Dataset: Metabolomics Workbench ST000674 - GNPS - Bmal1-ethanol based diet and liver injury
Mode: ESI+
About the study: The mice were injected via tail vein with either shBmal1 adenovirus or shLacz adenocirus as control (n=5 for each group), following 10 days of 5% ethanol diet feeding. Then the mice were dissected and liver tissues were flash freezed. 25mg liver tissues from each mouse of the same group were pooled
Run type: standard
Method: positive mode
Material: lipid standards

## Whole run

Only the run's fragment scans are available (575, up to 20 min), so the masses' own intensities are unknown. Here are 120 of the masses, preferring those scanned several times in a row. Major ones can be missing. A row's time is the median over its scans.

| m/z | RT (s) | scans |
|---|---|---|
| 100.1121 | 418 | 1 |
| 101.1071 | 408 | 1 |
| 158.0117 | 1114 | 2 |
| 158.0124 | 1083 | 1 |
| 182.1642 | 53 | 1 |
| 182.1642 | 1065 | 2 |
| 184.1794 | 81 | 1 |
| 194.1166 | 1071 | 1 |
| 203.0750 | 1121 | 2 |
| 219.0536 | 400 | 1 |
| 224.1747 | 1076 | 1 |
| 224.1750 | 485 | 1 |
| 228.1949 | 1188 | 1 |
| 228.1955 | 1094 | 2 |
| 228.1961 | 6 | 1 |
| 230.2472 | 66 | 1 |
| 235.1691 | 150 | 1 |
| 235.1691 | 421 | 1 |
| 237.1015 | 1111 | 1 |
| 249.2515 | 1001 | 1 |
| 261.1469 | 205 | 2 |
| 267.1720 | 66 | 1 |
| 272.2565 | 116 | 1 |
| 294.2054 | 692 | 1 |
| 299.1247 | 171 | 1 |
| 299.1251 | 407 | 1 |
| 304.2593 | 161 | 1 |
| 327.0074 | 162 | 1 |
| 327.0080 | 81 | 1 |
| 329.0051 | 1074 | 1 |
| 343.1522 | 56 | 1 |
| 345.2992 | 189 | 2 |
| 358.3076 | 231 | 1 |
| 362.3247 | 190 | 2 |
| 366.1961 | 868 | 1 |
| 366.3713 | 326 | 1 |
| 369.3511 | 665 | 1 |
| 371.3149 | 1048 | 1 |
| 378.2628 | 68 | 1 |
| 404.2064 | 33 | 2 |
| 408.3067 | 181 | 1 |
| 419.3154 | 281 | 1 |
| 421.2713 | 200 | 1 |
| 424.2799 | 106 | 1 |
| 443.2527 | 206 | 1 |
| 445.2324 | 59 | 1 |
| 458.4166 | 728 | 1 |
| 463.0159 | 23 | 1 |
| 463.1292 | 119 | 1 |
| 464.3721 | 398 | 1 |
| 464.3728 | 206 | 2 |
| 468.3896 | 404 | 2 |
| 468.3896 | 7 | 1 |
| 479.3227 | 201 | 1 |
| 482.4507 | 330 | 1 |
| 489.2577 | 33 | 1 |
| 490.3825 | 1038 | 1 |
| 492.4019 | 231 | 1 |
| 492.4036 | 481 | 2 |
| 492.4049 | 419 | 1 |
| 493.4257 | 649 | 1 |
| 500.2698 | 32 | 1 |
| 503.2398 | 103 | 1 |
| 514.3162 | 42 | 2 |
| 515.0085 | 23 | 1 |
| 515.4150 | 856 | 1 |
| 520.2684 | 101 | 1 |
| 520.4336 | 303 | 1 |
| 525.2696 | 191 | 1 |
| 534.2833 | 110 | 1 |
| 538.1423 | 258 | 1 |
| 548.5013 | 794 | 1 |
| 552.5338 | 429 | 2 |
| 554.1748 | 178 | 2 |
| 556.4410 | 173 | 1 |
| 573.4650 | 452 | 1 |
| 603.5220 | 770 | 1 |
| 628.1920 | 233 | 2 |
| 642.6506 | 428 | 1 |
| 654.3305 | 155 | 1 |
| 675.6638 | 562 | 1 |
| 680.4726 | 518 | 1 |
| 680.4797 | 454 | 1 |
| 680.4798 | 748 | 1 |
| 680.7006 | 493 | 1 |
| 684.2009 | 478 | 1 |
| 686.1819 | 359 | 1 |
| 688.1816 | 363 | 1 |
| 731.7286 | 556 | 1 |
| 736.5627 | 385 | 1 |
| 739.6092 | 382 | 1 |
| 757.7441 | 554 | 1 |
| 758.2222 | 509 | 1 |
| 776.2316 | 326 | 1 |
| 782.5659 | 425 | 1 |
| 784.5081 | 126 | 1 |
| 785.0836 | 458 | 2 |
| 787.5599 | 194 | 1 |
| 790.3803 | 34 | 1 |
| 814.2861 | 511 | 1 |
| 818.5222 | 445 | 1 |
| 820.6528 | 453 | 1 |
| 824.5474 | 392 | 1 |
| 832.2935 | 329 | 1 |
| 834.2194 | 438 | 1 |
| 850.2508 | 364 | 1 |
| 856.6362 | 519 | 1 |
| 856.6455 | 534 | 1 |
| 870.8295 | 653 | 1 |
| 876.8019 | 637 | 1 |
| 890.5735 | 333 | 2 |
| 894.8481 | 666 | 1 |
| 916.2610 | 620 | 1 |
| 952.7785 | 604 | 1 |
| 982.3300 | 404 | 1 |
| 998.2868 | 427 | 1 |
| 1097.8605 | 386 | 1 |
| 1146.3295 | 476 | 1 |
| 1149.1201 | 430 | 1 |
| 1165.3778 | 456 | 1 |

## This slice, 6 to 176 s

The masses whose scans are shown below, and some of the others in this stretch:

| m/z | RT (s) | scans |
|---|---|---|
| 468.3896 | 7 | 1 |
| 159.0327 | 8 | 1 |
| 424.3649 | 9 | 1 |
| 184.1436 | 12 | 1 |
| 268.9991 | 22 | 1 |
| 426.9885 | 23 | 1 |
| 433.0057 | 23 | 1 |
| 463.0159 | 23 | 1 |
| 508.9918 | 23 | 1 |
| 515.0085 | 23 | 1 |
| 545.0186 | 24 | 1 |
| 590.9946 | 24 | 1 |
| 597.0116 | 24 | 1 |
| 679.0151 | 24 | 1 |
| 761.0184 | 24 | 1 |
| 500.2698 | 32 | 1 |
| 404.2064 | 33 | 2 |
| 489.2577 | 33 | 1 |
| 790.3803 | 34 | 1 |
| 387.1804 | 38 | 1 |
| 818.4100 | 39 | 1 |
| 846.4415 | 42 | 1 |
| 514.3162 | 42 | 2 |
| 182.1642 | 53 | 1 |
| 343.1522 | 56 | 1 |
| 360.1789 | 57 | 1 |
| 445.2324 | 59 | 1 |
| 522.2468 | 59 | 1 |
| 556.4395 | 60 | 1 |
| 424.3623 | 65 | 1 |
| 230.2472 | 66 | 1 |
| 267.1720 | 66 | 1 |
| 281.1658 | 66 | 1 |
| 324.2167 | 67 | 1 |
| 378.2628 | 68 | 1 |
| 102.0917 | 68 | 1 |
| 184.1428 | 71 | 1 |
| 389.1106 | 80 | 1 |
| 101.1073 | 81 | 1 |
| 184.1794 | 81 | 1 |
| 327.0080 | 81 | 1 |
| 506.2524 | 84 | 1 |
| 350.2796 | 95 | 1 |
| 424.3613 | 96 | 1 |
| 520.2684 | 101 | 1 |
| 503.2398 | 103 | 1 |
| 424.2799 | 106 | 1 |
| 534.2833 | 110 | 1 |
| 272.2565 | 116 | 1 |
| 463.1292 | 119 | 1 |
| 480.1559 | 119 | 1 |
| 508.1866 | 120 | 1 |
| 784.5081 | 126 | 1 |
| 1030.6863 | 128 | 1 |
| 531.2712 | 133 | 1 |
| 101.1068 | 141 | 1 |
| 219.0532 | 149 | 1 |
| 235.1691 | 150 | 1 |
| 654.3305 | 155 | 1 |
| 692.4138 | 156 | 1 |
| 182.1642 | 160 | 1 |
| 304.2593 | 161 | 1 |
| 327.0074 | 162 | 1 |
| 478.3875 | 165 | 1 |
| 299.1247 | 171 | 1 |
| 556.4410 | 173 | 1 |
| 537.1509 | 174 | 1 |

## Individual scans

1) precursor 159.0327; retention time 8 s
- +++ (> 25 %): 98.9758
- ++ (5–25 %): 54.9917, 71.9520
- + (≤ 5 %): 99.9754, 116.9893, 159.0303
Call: Likely inorganic or metal-containing ion.

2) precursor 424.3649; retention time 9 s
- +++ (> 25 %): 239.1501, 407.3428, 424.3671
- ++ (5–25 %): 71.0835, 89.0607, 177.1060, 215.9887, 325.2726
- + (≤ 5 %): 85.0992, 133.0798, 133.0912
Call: Likely Laureth-5, CCCCCCCCCCCCOCCOCCOCCOCCOCCO or a close isomer (C22H46O6, [M+NH4]+). This scan alone may not settle the call.
Possible structures for C22H46O6 [M+NH4]+ (probability):
Laureth-5, CCCCCCCCCCCCOCCOCCOCCOCCOCCO (0.44)
CCCCCCCCCCC(C)OCCOCCOCCOCCOCCO (0.15)
CCCCCCCCCC(CC)OCCOCCOCCOCCOCCO (0.08)
CCCCCCCC(CCCC)OCCOCCOCCOCCOCCO (0.04)
none of these (0.29)
Peak formulas, by exact mass:
239.1501: C10H23O6+
325.2726: C20H37O3+
424.3671: C22H50NO6+ (precursor)

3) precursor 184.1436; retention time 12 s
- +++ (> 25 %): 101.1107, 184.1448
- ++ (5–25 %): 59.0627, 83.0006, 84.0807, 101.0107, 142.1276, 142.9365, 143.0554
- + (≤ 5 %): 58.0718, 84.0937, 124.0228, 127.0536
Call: Ion formula probably C9H18N3O+. This ion alone may not settle the call.

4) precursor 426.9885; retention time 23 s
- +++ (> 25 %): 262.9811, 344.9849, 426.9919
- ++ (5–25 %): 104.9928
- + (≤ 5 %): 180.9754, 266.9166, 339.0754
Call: Likely inorganic or metal-containing ion.

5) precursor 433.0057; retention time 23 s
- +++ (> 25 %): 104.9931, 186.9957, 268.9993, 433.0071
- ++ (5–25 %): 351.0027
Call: Likely salt cluster ion: C10H15O10Na6+.

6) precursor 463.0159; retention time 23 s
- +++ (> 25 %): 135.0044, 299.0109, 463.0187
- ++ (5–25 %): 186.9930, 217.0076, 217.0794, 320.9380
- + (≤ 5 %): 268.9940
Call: Formula candidates: C11H17N2O14P2+ 0.13.

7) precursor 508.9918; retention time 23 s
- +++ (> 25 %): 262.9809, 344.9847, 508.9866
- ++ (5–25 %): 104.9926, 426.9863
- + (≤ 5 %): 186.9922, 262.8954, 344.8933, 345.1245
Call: Likely inorganic or metal-containing ion.

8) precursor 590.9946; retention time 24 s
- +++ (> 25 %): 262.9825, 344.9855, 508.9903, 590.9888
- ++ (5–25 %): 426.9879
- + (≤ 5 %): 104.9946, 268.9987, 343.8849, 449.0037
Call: Likely inorganic or metal-containing ion.

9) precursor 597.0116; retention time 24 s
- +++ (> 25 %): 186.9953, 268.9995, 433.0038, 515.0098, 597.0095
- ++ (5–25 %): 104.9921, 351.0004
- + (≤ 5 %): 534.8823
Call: Likely salt cluster ion: C14H21O14Na8+.

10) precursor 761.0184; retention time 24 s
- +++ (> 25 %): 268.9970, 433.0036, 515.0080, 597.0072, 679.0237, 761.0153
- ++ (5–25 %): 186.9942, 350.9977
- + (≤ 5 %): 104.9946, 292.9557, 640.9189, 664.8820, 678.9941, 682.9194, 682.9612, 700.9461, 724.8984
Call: Likely salt cluster ion: C18H27O18Na10+.

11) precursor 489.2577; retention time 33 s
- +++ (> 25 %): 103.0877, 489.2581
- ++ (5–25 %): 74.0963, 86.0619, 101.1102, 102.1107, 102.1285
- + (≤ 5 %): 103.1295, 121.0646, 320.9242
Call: Small ions: 103.0877 C4H11N2O+, 102.1285 C6H16N+, 74.0963 C4H12N+.

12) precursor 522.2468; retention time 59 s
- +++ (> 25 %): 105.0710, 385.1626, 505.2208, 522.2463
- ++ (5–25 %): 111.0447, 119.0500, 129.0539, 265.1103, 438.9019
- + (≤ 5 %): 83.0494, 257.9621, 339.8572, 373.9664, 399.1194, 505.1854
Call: Precursor loses NH3 to 505.2208. Formula candidates: C30H36NO7+ 0.54; C25H41NNaO7S+ 0.14. Under C30H36NO7+: fragment formulas: 505.2208 C30H33O7+, 385.1626 C22H25O6+, 129.0539 C6H9O3+, 119.0500 C8H7O+, 111.0447 C6H7O2+, 105.0710 C8H9+.

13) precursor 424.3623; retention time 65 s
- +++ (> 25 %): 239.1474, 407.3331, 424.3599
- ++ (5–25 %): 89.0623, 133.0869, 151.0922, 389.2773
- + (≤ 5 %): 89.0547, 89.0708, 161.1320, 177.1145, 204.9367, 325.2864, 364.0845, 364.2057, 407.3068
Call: Likely Laureth-5, CCCCCCCCCCCCOCCOCCOCCOCCOCCO or a close isomer (C22H46O6, [M+NH4]+). Class: Organooxygen compounds. This scan alone may not settle the call.
Possible structures for C22H46O6 [M+NH4]+ (probability):
Laureth-5, CCCCCCCCCCCCOCCOCCOCCOCCOCCO (0.44)
CCCCCCCCCCC(C)OCCOCCOCCOCCOCCO (0.15)
CCCCCCCCCC(CC)OCCOCCOCCOCCOCCO (0.08)
CCCCCCCC(CCCC)OCCOCCOCCOCCOCCO (0.04)
none of these (0.29)
Peak formulas, by exact mass:
239.1474: C10H23O6+
424.3599: C22H50NO6+ (precursor)

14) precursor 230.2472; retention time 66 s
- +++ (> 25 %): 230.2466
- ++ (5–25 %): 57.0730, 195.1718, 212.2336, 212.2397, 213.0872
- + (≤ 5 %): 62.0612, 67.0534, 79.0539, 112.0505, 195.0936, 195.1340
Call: C14H32NO+; most likely C14H31NO as [M+H]+. No structure assigned.

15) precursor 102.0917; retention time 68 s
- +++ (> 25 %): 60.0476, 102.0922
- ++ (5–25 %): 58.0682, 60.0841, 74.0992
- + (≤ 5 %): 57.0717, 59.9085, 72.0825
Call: Ion formula probably C5H12NO+.

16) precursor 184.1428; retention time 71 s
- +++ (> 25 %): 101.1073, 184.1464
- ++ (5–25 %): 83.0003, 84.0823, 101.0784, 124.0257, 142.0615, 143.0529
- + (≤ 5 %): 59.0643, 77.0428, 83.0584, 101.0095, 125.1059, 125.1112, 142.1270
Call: Ion formula probably C9H18N3O+. This spectrum alone may not be enough to confirm it.

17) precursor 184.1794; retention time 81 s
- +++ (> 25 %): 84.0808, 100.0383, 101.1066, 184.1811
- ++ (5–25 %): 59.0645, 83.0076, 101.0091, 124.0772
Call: Ion formula probably C10H22N3+. This ion alone may not settle the call.

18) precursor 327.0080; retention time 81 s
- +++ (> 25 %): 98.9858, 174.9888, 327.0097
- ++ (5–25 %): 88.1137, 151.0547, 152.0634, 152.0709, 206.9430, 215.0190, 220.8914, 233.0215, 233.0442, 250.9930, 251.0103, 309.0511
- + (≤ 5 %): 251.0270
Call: C9H19Cl3O4P+; most likely C9H18Cl3O4P as [M+H]+. No structure assigned.

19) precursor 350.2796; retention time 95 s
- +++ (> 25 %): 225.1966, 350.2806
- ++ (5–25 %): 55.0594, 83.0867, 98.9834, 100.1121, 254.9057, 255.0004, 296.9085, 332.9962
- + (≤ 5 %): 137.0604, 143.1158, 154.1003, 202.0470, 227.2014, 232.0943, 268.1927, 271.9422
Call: Ion formula probably C20H36N3O2+.

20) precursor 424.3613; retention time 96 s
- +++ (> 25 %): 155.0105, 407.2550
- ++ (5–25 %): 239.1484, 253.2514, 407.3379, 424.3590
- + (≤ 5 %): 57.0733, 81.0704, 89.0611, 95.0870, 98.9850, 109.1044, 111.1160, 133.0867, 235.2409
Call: Composition C22H50NO6+; not identified further. This scan alone may not settle the call. Much of the strong signal is not assigned to this ion.

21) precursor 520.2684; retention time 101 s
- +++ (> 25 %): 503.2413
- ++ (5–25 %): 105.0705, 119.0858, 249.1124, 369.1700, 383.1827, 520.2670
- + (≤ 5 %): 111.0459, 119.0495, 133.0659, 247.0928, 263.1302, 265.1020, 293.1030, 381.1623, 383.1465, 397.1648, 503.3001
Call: Ion formula probably C31H38NO6+.
Peak formulas, by exact mass:
105.0705: C8H9+
119.0858: C9H11+
249.1124: C14H17O4+
369.1700: C22H25O5+
383.1827: C23H27O5+
503.2413: C31H35O6+ (loss of NH3)
520.2670: C31H38NO6+ (precursor)

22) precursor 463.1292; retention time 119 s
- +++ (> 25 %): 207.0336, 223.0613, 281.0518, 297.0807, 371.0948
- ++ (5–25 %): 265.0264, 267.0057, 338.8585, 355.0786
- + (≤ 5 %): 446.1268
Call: Likely siloxane background ion.

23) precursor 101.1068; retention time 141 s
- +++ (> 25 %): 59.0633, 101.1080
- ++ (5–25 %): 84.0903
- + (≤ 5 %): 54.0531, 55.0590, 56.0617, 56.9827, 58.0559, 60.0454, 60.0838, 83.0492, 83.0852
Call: Ion formula probably C5H13N2+. May be an in-source fragment.

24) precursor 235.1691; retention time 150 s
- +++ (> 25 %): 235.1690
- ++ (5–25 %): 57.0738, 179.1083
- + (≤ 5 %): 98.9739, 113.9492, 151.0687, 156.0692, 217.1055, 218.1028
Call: C15H23O2+; most likely C15H22O2 as [M+H]+. No structure assigned.

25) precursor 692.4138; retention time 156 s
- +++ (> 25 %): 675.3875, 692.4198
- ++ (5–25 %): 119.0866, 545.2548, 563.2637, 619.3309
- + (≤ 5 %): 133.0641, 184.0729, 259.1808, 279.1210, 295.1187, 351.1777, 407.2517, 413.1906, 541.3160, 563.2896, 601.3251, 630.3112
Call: Precursor loses NH3 to 675.3875. Small ions: 119.0866 C9H11+.

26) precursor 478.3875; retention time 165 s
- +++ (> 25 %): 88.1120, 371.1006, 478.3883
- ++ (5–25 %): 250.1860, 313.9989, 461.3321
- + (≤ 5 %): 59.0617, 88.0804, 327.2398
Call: Ion formula probably C29H52NO4+. This scan alone may not settle the call.

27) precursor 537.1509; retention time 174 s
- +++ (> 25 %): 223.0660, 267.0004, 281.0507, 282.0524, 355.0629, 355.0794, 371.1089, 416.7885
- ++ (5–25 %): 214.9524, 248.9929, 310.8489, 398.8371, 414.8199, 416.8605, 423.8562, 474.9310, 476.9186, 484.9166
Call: Likely siloxane background ion. This scan alone may not settle the call.

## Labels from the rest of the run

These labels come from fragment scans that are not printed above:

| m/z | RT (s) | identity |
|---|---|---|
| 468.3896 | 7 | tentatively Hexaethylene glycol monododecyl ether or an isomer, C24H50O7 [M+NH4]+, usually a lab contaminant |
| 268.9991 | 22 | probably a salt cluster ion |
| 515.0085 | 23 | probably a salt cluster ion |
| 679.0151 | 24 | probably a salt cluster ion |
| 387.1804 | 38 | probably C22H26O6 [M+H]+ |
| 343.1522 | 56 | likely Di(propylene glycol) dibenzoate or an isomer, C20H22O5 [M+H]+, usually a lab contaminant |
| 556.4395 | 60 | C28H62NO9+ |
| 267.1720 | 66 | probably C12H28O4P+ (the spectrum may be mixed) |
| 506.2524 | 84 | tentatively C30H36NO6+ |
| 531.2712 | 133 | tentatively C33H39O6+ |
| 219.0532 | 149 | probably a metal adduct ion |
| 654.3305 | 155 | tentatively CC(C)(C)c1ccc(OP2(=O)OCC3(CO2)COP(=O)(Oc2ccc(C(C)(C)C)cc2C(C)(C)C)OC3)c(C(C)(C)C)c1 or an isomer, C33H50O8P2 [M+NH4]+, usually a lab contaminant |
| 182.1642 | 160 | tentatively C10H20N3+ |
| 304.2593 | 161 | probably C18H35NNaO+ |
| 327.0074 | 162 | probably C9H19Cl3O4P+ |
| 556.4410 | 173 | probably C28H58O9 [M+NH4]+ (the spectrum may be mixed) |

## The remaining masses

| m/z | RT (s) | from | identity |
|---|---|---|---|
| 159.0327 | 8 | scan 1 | probably an inorganic or metal-containing ion |
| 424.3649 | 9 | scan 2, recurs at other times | likely Laureth-5 or an isomer, C22H46O6 [M+NH4]+, usually a lab contaminant (perhaps background, or a peak's tail) |
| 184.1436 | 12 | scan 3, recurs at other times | tentatively C9H18N3O+ (perhaps background, or a peak's tail) |
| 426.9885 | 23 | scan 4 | probably an inorganic or metal-containing ion |
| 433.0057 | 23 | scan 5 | probably a salt cluster ion |
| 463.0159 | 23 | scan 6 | unassigned |
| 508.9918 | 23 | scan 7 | probably an inorganic or metal-containing ion |
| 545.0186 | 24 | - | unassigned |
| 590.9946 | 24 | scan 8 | probably an inorganic or metal-containing ion |
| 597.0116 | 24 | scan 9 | probably a salt cluster ion |
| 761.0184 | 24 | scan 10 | probably a salt cluster ion |
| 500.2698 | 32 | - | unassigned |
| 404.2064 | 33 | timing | probably [M+NH4]+ of the molecule that gives 387.1804 (C22H26O6) |
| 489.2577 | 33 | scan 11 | unassigned |
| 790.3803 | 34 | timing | probably [2M+NH4]+ of the molecule that gives 387.1804 (C22H26O6) |
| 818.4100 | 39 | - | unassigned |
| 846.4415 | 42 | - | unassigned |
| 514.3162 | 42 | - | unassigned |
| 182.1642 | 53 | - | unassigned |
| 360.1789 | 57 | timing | probably [M+NH4]+ of the molecule that gives 343.1522 (likely Di(propylene glycol) dibenzoate or an isomer), usually a lab contaminant |
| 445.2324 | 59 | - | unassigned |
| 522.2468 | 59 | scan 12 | unassigned |
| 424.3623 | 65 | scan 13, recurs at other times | likely Laureth-5 or an isomer, C22H46O6 [M+NH4]+, usually a lab contaminant (perhaps background, or a peak's tail) |
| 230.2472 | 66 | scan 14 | probably C14H31NO [M+H]+ |
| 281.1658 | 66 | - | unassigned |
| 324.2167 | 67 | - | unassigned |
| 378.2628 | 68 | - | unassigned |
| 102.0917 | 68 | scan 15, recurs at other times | tentatively C5H12NO+ (perhaps background, or a peak's tail) |
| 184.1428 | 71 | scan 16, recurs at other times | tentatively C9H18N3O+ (perhaps background, or a peak's tail) |
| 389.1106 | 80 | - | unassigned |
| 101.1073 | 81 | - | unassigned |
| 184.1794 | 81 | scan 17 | tentatively C10H22N3+ |
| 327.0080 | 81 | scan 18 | probably C9H18Cl3O4P [M+H]+ |
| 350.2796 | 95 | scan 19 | tentatively C20H36N3O2+ |
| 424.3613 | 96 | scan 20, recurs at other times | probably C22H50NO6+ (the spectrum may be mixed) (perhaps background, or a peak's tail) |
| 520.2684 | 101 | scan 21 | tentatively C31H38NO6+ |
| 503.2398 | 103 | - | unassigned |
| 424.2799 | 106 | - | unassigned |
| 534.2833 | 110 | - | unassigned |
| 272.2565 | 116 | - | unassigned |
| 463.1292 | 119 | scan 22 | probably a siloxane background ion |
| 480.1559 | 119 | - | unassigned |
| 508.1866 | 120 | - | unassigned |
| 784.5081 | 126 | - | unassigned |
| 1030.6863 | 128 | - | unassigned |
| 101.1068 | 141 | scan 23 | tentatively C5H13N2+ |
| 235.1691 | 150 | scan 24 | probably C15H22O2 [M+H]+ |
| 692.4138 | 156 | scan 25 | unassigned |
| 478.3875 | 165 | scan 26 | tentatively C29H52NO4+ |
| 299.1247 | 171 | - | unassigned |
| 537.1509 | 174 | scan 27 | probably a siloxane background ion |

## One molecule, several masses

- At 38 s, 3 masses probably come from one molecule, C22H26O6: 387.1804 [M+H]+, 404.2064 [M+NH4]+ and 790.3803 [2M+NH4]+.
- At 56 s, 2 masses probably come from one molecule, likely Di(propylene glycol) dibenzoate or an isomer (C20H22O5), usually a lab contaminant: 343.1522 [M+H]+ and 360.1789 [M+NH4]+.